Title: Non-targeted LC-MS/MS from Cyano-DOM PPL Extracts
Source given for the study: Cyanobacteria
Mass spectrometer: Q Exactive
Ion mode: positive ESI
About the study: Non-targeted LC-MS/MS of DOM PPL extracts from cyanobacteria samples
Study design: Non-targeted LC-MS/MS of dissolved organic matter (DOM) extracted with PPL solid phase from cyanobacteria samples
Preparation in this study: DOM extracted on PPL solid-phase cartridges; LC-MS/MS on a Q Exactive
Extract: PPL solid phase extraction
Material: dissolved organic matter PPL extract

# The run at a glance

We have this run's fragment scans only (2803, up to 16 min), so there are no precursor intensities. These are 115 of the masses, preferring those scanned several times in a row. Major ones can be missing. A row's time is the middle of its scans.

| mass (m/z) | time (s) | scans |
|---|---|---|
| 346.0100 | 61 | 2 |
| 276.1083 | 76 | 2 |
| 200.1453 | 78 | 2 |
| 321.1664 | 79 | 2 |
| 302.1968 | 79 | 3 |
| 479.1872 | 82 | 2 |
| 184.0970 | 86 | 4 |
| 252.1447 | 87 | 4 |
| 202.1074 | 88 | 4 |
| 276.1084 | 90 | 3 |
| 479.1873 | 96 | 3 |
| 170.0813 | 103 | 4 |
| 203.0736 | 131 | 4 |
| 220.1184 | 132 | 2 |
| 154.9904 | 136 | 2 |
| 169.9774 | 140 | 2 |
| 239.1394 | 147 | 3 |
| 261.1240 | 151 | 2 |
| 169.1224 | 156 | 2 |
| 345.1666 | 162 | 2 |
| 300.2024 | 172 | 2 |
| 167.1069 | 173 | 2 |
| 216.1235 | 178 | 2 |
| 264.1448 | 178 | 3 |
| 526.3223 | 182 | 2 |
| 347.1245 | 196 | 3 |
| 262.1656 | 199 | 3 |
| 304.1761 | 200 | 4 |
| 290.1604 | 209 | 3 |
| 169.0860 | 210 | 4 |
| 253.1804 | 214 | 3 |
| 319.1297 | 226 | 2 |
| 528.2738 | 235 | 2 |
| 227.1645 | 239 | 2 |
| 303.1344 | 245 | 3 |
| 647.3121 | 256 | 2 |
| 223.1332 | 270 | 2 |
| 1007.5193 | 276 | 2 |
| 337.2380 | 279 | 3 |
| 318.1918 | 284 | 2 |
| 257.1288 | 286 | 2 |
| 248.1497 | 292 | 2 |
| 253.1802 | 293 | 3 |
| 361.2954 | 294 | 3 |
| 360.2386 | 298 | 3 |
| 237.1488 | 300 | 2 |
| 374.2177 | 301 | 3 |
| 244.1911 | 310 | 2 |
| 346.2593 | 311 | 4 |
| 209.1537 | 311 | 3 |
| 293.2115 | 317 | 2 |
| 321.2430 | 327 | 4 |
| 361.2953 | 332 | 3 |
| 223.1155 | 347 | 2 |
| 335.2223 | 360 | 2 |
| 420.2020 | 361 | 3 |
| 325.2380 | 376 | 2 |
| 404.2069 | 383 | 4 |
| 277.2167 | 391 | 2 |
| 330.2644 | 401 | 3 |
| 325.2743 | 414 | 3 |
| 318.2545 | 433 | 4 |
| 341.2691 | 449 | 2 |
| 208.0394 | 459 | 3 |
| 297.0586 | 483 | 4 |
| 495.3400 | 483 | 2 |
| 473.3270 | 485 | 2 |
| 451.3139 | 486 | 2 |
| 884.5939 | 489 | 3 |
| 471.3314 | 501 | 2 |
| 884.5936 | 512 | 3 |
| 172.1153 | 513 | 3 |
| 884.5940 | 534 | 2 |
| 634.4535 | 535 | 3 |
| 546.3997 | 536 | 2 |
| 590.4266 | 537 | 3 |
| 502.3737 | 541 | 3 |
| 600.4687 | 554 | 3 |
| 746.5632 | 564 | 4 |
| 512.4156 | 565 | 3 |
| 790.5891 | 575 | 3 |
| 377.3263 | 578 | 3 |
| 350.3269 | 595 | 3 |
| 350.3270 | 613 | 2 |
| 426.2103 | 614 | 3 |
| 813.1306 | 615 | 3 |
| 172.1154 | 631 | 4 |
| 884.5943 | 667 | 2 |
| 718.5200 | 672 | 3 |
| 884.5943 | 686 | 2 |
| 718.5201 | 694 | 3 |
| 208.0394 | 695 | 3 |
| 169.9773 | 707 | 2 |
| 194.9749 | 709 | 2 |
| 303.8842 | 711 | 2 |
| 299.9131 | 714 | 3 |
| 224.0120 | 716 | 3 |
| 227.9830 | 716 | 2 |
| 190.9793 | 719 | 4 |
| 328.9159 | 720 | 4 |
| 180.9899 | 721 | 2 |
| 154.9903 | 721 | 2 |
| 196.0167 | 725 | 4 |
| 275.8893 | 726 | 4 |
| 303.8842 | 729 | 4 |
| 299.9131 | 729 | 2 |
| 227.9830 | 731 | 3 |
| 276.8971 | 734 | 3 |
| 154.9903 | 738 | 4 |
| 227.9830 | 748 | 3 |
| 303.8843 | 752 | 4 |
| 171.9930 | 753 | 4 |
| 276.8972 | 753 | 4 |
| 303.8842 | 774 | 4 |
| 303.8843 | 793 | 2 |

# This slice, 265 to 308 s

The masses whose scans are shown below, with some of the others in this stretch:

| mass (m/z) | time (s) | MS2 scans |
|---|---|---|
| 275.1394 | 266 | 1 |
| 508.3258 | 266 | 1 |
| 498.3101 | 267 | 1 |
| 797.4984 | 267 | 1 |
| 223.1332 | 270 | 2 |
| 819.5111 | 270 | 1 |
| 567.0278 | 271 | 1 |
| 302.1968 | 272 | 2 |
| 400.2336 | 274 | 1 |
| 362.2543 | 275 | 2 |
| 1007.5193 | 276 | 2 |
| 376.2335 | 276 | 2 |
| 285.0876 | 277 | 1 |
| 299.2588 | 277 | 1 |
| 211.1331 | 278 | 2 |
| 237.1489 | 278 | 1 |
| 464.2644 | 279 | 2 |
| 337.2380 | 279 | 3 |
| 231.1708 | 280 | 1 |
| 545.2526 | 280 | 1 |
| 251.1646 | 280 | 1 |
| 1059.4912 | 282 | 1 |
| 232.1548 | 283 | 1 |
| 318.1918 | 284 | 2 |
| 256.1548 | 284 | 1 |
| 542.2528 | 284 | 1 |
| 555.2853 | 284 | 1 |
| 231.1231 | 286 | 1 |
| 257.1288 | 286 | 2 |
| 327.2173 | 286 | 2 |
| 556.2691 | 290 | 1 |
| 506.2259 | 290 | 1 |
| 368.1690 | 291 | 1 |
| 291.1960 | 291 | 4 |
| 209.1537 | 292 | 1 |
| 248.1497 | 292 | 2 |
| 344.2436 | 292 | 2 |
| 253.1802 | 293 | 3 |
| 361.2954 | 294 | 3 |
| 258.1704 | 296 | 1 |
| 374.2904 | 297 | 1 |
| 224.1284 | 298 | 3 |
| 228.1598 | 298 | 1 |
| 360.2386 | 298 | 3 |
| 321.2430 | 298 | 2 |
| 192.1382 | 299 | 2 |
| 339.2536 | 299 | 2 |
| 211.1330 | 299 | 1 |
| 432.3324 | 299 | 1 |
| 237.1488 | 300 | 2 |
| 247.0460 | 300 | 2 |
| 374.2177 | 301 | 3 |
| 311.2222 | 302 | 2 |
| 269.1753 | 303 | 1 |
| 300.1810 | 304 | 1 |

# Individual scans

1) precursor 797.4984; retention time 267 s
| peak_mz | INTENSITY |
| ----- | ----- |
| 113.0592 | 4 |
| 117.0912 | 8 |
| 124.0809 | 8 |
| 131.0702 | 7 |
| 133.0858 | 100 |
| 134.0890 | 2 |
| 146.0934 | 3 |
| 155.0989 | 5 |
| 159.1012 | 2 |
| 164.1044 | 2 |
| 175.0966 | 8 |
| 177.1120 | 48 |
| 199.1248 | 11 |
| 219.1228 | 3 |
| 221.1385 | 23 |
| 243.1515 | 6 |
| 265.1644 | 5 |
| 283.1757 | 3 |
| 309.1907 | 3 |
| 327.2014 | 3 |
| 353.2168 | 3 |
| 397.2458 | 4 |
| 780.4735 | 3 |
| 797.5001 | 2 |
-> Fragments with one fitting formula: 133.0858 C6H13O3+, 131.0702 C6H11O3+, 117.0912 C6H13O2+. Commonly read as 133.0858 (polyethylene glycol unit), though other structures fit. No confident formula. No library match.

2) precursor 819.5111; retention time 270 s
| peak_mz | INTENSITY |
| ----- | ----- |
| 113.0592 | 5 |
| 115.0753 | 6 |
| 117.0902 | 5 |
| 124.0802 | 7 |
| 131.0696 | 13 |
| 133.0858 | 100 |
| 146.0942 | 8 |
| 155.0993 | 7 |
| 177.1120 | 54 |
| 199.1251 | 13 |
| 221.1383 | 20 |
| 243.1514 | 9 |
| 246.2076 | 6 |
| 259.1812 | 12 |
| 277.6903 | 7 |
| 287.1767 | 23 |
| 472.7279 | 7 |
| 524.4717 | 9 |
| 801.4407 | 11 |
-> Fragments with one fitting formula: 133.0858 C6H13O3+, 115.0753 C6H11O2+. Commonly read as 133.0858 (polyethylene glycol unit), though other structures fit. No confident formula. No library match.

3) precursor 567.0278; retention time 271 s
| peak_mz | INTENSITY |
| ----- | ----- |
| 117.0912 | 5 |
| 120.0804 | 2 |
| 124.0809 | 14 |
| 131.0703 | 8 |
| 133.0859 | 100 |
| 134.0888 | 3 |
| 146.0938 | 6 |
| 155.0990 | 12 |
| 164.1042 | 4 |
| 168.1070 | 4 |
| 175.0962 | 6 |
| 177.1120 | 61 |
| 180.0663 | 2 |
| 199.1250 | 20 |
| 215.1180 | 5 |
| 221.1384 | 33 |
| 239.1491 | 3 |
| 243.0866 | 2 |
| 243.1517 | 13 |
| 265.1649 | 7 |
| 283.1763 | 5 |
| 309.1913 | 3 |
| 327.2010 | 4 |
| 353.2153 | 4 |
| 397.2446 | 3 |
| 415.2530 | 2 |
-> Fragments with one fitting formula: 133.0859 C6H13O3+, 131.0703 C6H11O3+, 117.0912 C6H13O2+. Commonly read as 133.0859 (polyethylene glycol unit), though other structures fit. No confident formula. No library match.

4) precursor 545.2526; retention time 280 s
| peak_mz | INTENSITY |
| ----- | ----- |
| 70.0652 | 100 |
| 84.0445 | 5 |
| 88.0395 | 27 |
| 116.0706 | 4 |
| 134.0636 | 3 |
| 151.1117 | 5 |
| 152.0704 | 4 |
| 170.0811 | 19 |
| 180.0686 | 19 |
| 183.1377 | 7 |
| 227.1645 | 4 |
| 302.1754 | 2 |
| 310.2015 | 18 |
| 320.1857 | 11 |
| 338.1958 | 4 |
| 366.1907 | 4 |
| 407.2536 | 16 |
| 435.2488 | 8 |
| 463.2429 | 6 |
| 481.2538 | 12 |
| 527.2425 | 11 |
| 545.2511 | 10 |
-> Losses from the precursor: H2O to 527.2425. Fragments with one fitting formula: 170.0811 C8H12NO3+, 151.1117 C10H15O+, 88.0395 C3H6NO2+, 70.0652 C4H8N+. Commonly read as 70.0652 (proline immonium), though other structures fit. Tentative formulas, best first: C25H41N2O9S+, score 0.21. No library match.

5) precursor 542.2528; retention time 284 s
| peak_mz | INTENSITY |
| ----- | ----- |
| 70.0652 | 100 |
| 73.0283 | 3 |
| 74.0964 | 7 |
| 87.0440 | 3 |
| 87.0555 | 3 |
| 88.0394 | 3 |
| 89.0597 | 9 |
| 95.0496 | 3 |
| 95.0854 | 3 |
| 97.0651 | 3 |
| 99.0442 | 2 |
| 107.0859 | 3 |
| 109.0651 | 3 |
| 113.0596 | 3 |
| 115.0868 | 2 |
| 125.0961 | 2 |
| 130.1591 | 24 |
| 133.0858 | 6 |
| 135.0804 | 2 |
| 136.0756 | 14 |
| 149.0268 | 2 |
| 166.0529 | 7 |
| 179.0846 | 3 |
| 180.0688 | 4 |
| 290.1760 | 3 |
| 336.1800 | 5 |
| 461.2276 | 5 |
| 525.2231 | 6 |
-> Fragments with one fitting formula: 136.0756 C8H10NO+, 130.1591 C8H20N+, 89.0597 C4H9O2+, 74.0964 C4H12N+, 70.0652 C4H8N+. Commonly read as 70.0652 (proline immonium), though other structures fit. Tentative formulas, best first: C25H40N3O8S+, score 0.38. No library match.

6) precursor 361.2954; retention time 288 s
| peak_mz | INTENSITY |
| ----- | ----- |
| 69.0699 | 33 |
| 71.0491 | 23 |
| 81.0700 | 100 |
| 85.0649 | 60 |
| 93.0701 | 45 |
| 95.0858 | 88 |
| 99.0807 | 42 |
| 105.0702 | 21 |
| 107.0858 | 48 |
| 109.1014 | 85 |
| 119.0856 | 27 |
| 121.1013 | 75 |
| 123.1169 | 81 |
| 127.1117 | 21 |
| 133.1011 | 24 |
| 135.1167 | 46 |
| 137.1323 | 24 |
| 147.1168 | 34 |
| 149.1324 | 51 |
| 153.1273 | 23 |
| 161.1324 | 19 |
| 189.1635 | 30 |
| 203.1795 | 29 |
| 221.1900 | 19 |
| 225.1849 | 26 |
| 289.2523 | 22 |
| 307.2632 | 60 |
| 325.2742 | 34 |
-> Likely formula C20H40O5 ([M+H]+, ion C20H41O5+). Estimated probability 0.95.

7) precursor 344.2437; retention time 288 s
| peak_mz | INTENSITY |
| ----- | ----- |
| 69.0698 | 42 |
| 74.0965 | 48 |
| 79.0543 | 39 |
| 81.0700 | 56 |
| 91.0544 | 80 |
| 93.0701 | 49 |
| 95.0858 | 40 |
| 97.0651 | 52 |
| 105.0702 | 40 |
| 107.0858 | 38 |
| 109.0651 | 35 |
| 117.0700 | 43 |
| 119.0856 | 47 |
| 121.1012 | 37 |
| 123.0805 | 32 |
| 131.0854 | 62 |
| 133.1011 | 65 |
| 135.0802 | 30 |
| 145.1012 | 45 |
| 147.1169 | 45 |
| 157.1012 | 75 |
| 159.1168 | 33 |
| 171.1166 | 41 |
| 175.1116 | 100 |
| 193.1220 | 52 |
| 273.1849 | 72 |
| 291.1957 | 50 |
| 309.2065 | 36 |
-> Ion formula C18H34NO5+; adduct and structure open. Estimated probability 0.93.

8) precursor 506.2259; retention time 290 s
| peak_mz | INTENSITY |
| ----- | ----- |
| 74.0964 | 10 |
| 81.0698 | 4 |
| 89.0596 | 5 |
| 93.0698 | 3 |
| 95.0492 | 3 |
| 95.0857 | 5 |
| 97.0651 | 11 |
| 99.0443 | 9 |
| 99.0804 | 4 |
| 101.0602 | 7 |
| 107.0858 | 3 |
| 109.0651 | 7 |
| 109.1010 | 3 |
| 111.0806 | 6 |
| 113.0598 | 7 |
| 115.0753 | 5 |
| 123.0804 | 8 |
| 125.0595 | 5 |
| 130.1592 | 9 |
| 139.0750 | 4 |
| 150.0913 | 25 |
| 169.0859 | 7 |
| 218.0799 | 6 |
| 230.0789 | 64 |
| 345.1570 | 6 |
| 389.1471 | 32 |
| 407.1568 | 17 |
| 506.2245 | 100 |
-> Fragments with one fitting formula: 150.0913 C9H12NO+, 130.1592 C8H20N+, 99.0443 C5H7O2+, 97.0651 C6H9O+, 74.0964 C4H12N+. No confident formula. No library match.

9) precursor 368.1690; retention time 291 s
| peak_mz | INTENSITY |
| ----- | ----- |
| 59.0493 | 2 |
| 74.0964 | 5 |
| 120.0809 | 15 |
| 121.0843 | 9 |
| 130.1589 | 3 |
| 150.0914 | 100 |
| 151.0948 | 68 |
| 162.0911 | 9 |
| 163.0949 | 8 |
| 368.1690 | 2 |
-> Best ion formula, uncertain: C16H27NNaO7+. This ion alone may not settle the call. Estimated probability 0.80.

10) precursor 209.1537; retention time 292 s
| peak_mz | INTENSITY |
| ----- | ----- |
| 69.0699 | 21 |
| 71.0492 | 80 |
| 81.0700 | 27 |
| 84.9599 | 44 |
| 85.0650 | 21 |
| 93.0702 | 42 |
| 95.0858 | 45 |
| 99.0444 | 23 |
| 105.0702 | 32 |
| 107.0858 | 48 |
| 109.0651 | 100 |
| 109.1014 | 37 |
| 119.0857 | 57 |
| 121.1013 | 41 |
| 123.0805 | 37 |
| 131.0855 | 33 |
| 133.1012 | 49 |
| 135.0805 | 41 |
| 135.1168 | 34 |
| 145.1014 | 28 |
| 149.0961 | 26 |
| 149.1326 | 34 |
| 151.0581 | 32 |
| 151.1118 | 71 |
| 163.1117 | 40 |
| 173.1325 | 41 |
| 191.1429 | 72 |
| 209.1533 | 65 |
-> Ion formula C13H21O2+; adduct and structure open. Estimated probability 1.00.

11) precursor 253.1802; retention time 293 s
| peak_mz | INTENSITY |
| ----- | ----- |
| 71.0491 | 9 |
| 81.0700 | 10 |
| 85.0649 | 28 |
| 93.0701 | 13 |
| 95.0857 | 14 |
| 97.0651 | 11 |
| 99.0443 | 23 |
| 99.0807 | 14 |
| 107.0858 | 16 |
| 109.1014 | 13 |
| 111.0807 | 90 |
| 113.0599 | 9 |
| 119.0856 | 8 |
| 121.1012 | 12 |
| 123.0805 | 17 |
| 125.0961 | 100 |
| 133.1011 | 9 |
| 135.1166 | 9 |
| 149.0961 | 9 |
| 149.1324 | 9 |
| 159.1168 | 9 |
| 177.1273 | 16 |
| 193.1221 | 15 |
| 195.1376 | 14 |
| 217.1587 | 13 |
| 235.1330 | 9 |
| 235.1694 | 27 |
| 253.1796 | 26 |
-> Assigned product ions: 125.0961 C8H13O+, 111.0807 C7H11O+. Ion formula C15H25O3+; adduct and structure open. Estimated probability 1.00.

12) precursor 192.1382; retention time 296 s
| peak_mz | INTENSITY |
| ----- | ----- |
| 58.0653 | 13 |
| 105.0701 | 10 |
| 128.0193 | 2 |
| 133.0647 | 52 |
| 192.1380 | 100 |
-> Ion formula C12H18NO+; adduct and structure open. Estimated probability 0.91.

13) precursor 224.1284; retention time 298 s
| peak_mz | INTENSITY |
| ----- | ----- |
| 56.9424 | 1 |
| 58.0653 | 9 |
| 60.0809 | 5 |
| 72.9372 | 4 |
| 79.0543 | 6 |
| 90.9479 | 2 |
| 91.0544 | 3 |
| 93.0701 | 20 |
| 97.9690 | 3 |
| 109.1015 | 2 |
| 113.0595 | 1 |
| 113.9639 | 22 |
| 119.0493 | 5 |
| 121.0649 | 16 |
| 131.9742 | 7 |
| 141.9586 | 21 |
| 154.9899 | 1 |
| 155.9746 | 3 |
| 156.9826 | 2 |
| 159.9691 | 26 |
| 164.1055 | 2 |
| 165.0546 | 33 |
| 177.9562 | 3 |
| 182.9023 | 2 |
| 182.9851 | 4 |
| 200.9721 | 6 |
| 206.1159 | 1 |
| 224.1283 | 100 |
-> Peaks explained: 165.0546 C9H9O3+, 93.0701 C7H9+. Ion formula C12H18NO3+; adduct and structure open. Estimated probability 1.00.

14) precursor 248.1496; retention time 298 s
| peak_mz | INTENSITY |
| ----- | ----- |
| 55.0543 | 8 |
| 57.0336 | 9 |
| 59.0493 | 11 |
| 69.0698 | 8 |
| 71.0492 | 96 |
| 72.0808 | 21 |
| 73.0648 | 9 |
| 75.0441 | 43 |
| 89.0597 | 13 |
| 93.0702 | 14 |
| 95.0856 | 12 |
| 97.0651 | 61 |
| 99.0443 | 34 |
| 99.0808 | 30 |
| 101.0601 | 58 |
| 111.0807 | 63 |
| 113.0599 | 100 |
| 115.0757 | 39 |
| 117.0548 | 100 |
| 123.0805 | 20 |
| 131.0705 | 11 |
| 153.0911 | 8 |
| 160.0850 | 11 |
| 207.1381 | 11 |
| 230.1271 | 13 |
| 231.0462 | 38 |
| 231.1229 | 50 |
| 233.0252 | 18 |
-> Ion formula C11H22NO5+; adduct and structure open. Estimated probability 1.00.

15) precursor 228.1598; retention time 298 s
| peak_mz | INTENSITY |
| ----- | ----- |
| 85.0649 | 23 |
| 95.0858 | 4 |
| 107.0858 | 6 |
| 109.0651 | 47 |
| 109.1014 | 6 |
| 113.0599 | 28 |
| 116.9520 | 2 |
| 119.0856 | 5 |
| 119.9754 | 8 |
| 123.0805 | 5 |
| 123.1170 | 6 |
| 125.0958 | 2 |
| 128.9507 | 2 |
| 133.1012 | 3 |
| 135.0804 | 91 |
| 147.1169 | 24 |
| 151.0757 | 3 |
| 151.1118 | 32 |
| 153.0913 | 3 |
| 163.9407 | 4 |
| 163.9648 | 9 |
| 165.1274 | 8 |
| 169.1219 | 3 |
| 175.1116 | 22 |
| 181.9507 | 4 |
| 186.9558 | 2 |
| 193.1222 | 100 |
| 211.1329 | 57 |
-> Ion formula C12H22NO3+; adduct and structure open. Estimated probability 1.00.

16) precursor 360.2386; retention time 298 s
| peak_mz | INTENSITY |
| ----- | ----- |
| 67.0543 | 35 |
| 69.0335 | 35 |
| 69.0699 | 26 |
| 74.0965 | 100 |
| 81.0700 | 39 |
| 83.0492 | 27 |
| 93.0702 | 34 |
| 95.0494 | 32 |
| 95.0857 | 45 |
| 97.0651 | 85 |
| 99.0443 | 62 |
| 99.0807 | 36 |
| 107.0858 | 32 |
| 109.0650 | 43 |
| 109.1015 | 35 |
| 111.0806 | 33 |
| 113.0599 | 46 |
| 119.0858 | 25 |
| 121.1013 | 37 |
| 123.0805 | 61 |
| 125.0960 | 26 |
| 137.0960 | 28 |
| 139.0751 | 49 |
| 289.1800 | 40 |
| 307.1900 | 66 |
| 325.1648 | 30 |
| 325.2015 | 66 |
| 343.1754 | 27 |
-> Fragments: 325.2015 C18H29O5+, 307.1900 C18H27O4+, 99.0443 C5H7O2+, 97.0651 C6H9O+. Ion formula C18H34NO6+; adduct and structure open. Estimated probability 0.93.

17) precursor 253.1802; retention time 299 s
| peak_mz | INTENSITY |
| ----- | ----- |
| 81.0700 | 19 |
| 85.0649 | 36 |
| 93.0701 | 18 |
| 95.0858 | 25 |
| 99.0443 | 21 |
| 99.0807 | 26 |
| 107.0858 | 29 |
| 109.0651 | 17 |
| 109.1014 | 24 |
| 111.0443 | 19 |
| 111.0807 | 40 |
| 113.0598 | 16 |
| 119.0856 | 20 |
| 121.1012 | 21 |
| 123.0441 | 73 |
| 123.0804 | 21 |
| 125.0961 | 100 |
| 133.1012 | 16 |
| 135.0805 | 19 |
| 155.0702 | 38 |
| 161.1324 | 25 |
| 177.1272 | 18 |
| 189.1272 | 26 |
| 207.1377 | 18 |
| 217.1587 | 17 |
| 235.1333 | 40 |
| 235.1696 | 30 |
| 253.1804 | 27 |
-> Likely formula C15H24O3 ([M+H]+, ion C15H25O3+). Estimated probability 0.83.

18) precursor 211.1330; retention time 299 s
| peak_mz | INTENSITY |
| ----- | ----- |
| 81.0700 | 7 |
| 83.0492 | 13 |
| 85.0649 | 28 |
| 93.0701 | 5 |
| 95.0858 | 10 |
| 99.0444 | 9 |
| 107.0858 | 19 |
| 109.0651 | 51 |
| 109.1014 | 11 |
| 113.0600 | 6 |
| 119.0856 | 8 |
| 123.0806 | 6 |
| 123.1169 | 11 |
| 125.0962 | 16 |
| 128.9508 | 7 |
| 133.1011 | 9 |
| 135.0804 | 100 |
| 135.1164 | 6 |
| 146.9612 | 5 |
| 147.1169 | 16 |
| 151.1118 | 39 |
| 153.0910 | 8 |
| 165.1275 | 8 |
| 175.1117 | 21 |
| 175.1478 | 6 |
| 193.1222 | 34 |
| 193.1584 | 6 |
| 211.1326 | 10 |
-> Ion formula C12H19O3+; adduct and structure open. Estimated probability 1.00.

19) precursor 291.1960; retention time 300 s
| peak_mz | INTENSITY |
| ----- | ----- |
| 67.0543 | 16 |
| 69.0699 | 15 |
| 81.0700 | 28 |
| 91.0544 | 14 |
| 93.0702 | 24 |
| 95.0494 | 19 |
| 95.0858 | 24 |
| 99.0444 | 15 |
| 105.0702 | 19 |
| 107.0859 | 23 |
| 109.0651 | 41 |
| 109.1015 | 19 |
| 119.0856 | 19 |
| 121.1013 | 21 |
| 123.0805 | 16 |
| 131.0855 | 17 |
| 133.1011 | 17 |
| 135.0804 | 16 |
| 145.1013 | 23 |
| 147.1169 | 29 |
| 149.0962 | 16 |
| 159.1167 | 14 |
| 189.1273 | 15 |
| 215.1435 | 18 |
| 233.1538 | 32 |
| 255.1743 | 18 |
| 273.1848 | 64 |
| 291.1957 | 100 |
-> Ion formula C18H27O3+; adduct and structure open. Estimated probability 1.00.

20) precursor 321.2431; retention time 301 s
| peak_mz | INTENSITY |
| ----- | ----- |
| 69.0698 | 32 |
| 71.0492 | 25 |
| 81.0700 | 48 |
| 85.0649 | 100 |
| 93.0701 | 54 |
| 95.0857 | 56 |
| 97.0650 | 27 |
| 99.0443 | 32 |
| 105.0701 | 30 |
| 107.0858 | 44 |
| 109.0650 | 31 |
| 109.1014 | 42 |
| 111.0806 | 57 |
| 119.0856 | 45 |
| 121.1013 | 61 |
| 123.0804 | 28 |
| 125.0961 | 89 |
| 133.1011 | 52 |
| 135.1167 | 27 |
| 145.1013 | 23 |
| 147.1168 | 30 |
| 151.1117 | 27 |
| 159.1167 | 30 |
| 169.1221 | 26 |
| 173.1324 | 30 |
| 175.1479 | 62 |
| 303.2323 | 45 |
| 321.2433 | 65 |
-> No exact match. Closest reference: FA 18:4 ([M+H]+ 277.2162), shifted by +44.0262 (+C2H4O). Likely C20H32O3, observed as [M+H]+. The link is tentative.

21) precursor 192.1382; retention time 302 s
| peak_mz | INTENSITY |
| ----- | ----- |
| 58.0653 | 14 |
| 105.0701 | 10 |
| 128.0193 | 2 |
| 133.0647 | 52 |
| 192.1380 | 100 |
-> Assigned ions: 133.0647 C9H9O+, 105.0701 C8H9+, 58.0653 C3H8N+. Ion formula C12H18NO+; adduct and structure open. Estimated probability 0.91.

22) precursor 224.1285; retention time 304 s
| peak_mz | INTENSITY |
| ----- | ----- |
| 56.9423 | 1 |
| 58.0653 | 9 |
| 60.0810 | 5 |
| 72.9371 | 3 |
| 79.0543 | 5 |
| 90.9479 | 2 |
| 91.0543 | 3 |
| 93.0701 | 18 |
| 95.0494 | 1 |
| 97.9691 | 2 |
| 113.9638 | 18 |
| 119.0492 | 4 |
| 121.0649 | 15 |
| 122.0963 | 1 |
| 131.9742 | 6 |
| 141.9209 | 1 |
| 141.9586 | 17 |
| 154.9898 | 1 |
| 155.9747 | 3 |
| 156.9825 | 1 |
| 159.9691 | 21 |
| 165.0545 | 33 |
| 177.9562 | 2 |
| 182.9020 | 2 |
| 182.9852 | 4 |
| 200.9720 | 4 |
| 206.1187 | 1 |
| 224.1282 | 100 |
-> Peaks explained: 165.0545 C9H9O3+, 93.0701 C7H9+. Ion formula C12H18NO3+; adduct and structure open. Estimated probability 1.00.

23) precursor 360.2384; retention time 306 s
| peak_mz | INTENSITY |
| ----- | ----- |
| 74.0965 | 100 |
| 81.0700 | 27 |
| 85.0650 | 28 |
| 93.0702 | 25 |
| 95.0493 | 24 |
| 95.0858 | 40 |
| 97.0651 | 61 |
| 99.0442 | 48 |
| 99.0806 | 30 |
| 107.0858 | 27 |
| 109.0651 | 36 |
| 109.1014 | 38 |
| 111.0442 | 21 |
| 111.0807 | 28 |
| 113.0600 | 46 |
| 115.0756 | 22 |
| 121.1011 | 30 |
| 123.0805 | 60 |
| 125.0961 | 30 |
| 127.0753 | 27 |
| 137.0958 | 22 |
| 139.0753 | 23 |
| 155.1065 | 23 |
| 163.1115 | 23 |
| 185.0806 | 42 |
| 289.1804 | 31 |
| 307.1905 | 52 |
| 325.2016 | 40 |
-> Assigned ions: 307.1905 C18H27O4+, 123.0805 C8H11O+, 99.0442 C5H7O2+, 97.0651 C6H9O+. Ion formula C18H34NO6+; adduct and structure open. Estimated probability 0.98.

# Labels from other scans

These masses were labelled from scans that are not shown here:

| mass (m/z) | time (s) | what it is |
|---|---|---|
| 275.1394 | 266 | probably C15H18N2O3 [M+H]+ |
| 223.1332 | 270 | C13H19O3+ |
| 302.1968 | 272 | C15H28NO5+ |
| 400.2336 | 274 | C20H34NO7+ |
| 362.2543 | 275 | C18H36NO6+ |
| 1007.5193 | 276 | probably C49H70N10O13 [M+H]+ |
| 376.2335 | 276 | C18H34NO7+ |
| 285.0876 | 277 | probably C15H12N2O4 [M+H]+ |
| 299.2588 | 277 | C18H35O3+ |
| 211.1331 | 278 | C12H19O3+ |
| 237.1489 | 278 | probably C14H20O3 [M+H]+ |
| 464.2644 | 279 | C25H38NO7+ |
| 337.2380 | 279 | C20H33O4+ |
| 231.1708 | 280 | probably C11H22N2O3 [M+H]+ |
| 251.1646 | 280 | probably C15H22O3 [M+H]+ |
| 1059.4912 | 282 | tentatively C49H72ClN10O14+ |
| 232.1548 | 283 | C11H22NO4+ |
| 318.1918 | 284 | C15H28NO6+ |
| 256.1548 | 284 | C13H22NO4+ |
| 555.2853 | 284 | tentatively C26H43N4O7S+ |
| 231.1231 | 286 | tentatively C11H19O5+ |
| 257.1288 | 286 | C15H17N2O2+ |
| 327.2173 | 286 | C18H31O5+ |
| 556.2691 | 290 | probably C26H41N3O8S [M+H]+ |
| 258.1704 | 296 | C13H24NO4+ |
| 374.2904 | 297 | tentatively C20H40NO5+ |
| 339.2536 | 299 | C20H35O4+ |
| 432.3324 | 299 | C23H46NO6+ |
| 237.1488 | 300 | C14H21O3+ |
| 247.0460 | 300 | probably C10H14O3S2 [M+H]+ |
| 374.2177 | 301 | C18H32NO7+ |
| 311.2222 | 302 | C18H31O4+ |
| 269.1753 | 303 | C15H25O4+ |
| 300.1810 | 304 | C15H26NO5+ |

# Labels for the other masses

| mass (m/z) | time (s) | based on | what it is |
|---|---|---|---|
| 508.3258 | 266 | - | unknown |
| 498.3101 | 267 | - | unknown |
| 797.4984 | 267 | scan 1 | unknown |
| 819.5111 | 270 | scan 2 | unknown |
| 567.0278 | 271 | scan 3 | unknown |
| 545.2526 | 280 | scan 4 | unknown |
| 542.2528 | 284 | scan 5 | unknown |
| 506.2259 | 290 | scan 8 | unknown |
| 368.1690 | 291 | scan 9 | tentatively C16H27NNaO7+ |
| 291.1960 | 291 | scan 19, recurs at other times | C18H27O3+ (perhaps background, or a peak's tail) |
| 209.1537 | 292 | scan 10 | C13H21O2+ |
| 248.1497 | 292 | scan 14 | C11H22NO5+ |
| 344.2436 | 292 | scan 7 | C18H34NO5+ |
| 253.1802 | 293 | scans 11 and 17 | probably C15H24O3 [M+H]+ |
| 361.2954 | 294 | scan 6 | probably C20H40O5 [M+H]+ |
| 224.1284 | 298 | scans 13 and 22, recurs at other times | C12H18NO3+ (perhaps background, or a peak's tail) |
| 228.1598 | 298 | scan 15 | C12H22NO3+ |
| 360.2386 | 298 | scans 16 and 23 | C18H34NO6+ |
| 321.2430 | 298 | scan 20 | probably C20H32O3 [M+H]+ |
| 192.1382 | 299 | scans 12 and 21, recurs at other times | C12H18NO+ (perhaps background, or a peak's tail) |
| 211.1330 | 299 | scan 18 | C12H19O3+ |